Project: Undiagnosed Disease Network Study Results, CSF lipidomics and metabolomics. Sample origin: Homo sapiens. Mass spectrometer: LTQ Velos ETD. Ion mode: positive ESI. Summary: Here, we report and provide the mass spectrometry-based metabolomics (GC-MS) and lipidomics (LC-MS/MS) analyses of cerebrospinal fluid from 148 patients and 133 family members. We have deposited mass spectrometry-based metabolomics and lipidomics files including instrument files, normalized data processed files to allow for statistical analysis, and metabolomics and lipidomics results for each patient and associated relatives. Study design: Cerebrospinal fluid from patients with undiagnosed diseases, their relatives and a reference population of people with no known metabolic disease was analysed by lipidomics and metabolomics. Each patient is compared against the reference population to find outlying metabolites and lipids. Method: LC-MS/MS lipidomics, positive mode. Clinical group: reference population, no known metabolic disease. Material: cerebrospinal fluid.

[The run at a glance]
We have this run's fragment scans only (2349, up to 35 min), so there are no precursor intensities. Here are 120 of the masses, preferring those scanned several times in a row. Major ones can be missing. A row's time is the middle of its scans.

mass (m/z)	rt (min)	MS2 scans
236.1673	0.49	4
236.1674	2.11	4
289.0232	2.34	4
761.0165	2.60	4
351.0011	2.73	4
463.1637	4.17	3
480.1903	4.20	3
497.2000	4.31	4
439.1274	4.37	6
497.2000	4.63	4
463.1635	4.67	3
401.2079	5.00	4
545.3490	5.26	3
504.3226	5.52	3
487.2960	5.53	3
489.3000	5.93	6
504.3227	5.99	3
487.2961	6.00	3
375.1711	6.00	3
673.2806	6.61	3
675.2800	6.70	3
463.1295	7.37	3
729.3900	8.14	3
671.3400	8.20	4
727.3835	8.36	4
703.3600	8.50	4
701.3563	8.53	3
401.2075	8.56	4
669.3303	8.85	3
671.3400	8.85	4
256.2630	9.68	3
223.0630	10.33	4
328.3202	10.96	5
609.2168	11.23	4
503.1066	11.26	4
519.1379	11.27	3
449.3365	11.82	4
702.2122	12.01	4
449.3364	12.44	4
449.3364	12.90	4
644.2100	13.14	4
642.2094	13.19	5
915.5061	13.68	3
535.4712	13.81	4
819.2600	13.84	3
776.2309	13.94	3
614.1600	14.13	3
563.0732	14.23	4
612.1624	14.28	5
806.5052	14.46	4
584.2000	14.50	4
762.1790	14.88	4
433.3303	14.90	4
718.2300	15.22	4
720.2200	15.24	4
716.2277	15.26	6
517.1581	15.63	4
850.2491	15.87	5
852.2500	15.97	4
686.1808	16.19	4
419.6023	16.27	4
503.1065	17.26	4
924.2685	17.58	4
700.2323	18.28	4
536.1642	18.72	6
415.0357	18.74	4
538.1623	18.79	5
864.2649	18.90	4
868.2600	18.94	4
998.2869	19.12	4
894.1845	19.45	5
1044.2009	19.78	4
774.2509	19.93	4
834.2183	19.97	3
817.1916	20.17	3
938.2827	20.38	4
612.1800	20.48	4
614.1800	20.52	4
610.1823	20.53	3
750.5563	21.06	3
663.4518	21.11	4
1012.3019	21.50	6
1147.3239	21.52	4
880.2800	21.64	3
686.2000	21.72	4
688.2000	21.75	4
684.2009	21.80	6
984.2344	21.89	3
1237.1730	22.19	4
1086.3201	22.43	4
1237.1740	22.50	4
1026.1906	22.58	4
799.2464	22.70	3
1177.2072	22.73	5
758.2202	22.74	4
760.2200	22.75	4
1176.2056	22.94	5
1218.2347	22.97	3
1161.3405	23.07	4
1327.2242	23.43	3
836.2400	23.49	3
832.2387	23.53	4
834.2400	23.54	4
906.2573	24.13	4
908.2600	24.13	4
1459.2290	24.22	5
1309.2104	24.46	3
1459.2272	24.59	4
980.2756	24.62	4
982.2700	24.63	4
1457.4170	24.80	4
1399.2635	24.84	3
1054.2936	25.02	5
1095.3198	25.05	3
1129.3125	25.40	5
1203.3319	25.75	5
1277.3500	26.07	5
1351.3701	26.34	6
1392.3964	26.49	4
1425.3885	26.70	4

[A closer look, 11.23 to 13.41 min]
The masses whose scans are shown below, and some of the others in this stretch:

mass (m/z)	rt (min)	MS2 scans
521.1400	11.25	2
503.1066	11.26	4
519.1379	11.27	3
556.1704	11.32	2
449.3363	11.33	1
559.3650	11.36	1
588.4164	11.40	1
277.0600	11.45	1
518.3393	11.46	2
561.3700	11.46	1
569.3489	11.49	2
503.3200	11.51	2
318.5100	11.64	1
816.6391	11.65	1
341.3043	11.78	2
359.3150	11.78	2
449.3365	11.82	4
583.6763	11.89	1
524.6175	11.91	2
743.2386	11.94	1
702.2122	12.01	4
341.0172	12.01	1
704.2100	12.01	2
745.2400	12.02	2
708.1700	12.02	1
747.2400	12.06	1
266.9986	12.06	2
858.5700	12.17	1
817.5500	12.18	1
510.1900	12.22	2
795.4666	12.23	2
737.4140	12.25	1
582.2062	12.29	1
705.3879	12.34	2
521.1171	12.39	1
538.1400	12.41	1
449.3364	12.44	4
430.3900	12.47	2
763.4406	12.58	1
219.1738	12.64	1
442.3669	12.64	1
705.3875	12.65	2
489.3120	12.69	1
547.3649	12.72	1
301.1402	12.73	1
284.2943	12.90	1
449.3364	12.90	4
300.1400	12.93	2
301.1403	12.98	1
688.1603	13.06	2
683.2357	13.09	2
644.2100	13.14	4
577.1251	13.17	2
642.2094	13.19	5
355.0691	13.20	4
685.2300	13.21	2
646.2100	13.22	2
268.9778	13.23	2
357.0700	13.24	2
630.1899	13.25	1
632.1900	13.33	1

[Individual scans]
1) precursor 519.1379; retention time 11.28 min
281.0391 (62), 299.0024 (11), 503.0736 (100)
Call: Likely siloxane background ion. This scan alone may not settle the call. Estimated probability 0.93.

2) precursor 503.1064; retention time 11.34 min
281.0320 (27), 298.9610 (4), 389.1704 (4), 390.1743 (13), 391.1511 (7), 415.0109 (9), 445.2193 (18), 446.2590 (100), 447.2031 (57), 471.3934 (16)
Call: Likely siloxane background ion. This scan alone may not settle the call. Estimated probability 0.92.

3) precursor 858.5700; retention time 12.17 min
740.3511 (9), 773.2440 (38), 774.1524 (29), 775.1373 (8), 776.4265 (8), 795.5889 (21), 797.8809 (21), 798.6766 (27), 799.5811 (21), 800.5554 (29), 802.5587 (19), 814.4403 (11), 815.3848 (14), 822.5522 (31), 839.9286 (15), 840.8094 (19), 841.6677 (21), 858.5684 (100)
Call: Mass differences fit 2 H2O to 822.5522.

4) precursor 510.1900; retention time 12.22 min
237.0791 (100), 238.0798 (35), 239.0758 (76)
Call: Candidate ion formulas, none certain: C24H33NO9P+ 0.11.

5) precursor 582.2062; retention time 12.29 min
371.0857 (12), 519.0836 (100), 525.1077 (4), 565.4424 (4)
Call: Likely siloxane background ion. This scan alone may not settle the call. Estimated probability 0.91.

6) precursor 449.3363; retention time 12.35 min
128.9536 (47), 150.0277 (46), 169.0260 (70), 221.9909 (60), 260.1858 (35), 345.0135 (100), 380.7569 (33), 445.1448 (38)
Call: Tentative composition C26H45N2O4+. This scan alone may not settle the call.

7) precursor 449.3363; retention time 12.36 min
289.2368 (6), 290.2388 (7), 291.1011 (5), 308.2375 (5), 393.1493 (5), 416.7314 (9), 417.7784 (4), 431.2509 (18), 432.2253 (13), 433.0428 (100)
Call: Tentative composition C26H45N2O4+. This scan alone may not settle the call. Much of the strong signal is not assigned to this ion.

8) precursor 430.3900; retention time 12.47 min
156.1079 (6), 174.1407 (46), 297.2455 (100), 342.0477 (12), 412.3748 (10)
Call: Tentative composition C25H52NO4+. Much of the strong signal is not assigned to this ion.

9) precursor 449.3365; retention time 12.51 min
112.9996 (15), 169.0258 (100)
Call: Tentative composition C26H45N2O4+. This scan alone may not settle the call. Estimated probability 0.89.
Assigned peaks:
  169.0258: C6H5N2O4+
  112.9996: C3HN2O3+

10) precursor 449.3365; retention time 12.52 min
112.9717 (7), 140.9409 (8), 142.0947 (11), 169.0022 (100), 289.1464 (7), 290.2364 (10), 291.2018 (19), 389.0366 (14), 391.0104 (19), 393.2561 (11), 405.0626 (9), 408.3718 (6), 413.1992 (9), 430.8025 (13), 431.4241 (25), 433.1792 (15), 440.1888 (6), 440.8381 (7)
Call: Tentative composition C26H45N2O4+. This scan alone may not settle the call. Much of the strong signal is not assigned to this ion.

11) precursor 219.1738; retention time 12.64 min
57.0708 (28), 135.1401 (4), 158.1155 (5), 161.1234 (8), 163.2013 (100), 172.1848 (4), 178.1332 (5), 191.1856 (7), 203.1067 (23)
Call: Tentative composition C15H23O+. This scan alone may not settle the call. Much of the strong signal is not assigned to this ion.

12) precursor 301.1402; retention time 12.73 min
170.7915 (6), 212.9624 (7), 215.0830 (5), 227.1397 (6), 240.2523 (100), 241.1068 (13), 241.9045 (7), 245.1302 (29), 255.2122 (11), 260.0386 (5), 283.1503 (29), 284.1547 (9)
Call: Tentative composition C16H22NaO4+. This scan alone may not settle the call.

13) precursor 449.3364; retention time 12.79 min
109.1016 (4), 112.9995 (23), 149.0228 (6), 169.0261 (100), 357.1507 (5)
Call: Tentative composition C26H45N2O4+. This scan alone may not settle the call. Much of the strong signal is not assigned to this ion.

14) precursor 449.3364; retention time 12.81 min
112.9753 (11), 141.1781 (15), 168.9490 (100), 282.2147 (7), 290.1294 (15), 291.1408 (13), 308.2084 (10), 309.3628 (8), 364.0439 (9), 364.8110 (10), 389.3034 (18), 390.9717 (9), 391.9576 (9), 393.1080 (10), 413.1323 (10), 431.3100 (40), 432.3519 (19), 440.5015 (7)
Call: Tentative composition C26H45N2O4+. This scan alone may not settle the call. Much of the strong signal is not assigned to this ion.

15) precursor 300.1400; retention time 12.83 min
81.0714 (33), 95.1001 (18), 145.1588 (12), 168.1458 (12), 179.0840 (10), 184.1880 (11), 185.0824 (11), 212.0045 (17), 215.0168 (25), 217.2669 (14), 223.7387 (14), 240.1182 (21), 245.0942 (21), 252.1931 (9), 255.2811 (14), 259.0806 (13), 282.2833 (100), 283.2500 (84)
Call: Mass differences fit C2H4O2 to 240.1182. Low-mass fragments fit 145.1588 C9H21O+.

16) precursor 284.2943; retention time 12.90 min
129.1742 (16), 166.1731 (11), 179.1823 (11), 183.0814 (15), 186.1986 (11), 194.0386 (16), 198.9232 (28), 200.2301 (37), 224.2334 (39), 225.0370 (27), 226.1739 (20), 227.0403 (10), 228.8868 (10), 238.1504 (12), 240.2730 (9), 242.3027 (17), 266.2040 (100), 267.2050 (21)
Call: Tentative composition C18H38NO+.

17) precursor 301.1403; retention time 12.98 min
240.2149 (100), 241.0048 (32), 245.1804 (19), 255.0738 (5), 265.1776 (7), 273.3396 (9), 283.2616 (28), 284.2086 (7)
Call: The ion is C16H22NaO4+. This scan alone may not settle the call.

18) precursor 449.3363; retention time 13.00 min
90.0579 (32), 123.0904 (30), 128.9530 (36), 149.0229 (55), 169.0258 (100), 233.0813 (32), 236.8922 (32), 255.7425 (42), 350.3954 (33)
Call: Tentative composition C26H45N2O4+. This scan alone may not settle the call.

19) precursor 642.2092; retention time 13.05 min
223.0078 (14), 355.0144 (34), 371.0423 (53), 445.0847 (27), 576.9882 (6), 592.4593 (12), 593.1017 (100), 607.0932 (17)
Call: Likely siloxane background ion. This scan alone may not settle the call. Estimated probability 0.93.

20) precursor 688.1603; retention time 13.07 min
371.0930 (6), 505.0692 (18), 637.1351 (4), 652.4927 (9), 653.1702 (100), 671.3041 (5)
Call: Likely siloxane background ion. This scan alone may not settle the call. Estimated probability 0.93.

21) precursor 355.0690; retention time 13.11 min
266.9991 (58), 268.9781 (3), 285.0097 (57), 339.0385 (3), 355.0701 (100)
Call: Likely siloxane background ion. Estimated probability 0.95.

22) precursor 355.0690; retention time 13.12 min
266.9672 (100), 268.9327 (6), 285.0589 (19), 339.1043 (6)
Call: Likely siloxane background ion. This scan alone may not settle the call. Estimated probability 0.93.

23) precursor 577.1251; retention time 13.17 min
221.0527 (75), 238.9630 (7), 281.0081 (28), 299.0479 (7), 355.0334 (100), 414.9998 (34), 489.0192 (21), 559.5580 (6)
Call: Likely siloxane background ion. This scan alone may not settle the call. Estimated probability 0.93.

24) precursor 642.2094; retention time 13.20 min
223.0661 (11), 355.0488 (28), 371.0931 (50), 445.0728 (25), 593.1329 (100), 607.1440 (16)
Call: Likely siloxane background ion. This scan alone may not settle the call. Estimated probability 0.93.

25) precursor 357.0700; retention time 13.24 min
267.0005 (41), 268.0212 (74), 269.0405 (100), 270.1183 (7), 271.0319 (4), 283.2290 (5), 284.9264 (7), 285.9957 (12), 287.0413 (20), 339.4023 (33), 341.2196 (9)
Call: Candidate ion formulas, none certain: C21H13N2O2S+ 0.10; C15H12F3N2O5+ 0.08.

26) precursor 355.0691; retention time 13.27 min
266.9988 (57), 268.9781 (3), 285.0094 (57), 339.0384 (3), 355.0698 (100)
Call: Likely siloxane background ion. Estimated probability 0.95.

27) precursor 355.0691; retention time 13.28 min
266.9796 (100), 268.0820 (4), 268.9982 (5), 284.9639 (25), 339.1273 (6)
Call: Likely siloxane background ion. This scan alone may not settle the call. Estimated probability 0.93.

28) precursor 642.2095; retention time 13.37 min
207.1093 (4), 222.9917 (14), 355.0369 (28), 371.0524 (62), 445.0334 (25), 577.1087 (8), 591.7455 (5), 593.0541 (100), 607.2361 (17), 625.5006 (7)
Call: Likely siloxane background ion. This scan alone may not settle the call. Estimated probability 0.90.

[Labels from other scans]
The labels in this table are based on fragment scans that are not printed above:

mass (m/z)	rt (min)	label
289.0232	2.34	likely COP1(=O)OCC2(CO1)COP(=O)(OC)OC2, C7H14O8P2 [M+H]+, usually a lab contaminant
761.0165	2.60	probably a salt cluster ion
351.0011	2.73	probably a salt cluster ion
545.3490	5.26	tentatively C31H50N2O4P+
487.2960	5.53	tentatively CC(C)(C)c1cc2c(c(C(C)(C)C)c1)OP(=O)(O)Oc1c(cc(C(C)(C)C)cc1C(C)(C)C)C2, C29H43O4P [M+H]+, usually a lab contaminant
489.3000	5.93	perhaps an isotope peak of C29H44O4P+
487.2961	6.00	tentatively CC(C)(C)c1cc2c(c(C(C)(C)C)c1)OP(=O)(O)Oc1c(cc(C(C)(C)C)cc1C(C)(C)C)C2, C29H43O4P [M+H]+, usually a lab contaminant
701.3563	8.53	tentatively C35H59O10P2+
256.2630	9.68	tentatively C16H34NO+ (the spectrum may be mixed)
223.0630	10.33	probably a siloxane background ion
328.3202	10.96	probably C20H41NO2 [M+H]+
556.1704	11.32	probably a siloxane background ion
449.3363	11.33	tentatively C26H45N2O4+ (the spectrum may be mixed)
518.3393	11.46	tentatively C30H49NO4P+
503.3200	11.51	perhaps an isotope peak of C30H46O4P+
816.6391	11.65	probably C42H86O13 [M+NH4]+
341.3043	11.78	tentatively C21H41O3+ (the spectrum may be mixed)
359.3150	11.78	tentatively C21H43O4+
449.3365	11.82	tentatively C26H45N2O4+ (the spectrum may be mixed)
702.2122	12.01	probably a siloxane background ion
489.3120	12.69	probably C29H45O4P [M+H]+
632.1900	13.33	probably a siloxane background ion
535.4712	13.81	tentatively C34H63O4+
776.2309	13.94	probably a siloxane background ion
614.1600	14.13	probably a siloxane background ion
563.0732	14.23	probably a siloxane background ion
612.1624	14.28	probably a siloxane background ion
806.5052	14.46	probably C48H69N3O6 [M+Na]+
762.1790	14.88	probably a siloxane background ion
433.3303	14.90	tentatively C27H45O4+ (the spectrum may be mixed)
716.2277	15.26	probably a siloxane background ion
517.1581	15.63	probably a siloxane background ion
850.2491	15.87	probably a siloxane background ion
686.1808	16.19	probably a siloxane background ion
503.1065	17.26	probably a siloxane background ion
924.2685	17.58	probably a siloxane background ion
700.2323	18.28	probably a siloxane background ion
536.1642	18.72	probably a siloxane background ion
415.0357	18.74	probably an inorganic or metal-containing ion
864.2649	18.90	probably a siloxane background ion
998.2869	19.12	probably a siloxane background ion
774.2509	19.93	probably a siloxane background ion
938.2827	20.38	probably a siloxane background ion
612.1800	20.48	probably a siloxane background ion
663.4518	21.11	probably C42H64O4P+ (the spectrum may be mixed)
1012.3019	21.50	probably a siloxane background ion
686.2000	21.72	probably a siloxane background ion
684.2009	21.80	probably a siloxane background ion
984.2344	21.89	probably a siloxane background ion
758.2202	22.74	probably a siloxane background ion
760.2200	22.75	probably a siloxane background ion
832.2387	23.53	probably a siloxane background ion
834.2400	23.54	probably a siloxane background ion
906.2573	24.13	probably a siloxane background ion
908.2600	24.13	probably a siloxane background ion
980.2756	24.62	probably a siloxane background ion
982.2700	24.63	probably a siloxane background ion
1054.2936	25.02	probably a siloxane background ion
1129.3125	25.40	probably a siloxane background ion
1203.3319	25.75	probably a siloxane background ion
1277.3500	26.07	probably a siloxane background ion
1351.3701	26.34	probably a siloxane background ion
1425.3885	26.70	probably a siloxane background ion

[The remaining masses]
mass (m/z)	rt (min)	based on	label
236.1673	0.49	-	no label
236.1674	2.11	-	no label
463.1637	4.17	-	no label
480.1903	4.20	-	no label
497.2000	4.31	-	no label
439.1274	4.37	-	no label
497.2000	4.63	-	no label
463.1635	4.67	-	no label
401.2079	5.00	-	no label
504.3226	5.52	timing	probably [M+NH4]+ of the molecule that gives 487.2960 (C29H43O4P), usually a lab contaminant
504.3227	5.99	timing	probably [M+NH4]+ of the molecule that gives 487.2961 (C29H43O4P), usually a lab contaminant
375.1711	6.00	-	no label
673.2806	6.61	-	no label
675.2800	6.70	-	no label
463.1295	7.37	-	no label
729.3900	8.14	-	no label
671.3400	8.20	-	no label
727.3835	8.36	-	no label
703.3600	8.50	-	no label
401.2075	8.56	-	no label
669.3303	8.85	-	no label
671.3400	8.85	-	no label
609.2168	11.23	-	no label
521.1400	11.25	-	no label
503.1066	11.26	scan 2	probably a siloxane background ion
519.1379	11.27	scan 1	probably a siloxane background ion
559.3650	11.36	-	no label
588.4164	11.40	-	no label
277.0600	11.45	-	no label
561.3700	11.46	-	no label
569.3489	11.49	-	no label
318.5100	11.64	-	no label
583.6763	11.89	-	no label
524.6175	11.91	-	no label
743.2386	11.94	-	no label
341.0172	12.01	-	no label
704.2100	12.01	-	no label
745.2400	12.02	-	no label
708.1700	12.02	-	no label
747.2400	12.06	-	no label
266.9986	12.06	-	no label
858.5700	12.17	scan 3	no label
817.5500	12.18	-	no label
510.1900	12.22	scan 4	no label
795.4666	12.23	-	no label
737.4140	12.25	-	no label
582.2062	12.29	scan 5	probably a siloxane background ion
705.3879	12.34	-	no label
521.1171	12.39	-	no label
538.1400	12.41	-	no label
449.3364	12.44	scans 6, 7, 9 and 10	tentatively C26H45N2O4+
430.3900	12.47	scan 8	tentatively C25H52NO4+ (the spectrum may be mixed)
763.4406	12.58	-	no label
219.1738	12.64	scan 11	tentatively C15H23O+ (the spectrum may be mixed)
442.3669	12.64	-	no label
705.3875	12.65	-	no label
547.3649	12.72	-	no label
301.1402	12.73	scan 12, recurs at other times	tentatively C16H22NaO4+ (perhaps background, or a peak's tail)
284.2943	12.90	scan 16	tentatively C18H38NO+
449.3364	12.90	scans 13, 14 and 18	tentatively C26H45N2O4+ (the spectrum may be mixed)
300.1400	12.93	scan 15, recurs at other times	no label (perhaps background, or a peak's tail)
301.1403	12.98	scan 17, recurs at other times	probably C16H22NaO4+ (perhaps background, or a peak's tail)
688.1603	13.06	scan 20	probably a siloxane background ion
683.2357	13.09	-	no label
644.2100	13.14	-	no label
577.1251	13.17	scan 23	probably a siloxane background ion
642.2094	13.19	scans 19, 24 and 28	probably a siloxane background ion
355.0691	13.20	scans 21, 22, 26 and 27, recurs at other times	probably a siloxane background ion (perhaps background, or a peak's tail)
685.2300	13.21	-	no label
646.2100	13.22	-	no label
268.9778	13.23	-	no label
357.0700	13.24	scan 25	no label
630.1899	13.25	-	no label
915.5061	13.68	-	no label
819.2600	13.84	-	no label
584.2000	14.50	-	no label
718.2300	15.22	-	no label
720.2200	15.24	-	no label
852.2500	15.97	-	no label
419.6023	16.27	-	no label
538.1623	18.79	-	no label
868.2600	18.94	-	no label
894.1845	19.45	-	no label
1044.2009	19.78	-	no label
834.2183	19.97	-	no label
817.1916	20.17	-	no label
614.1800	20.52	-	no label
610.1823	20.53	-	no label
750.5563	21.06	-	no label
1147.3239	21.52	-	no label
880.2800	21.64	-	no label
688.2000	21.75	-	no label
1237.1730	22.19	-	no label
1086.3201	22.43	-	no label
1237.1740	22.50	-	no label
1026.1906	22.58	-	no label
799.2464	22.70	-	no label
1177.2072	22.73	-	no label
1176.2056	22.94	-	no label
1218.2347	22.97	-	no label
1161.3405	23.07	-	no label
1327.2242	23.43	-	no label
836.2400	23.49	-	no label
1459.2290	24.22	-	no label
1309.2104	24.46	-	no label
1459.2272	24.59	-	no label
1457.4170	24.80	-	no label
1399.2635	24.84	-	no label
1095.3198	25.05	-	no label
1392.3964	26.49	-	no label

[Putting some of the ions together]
- At 5.53 min, 2 masses probably come from one molecule, tentatively CC(C)(C)c1cc2c(c(C(C)(C)C)c1)OP(=O)(O)Oc1c(cc(C(C)(C)C)cc1C(C)(C)C)C2 (C29H43O4P), usually a lab contaminant: 487.2960 [M+H]+ and 504.3226 [M+NH4]+.
- At 6.00 min, 2 masses probably come from one molecule, tentatively CC(C)(C)c1cc2c(c(C(C)(C)C)c1)OP(=O)(O)Oc1c(cc(C(C)(C)C)cc1C(C)(C)C)C2 (C29H43O4P), usually a lab contaminant: 487.2961 [M+H]+ and 504.3227 [M+NH4]+.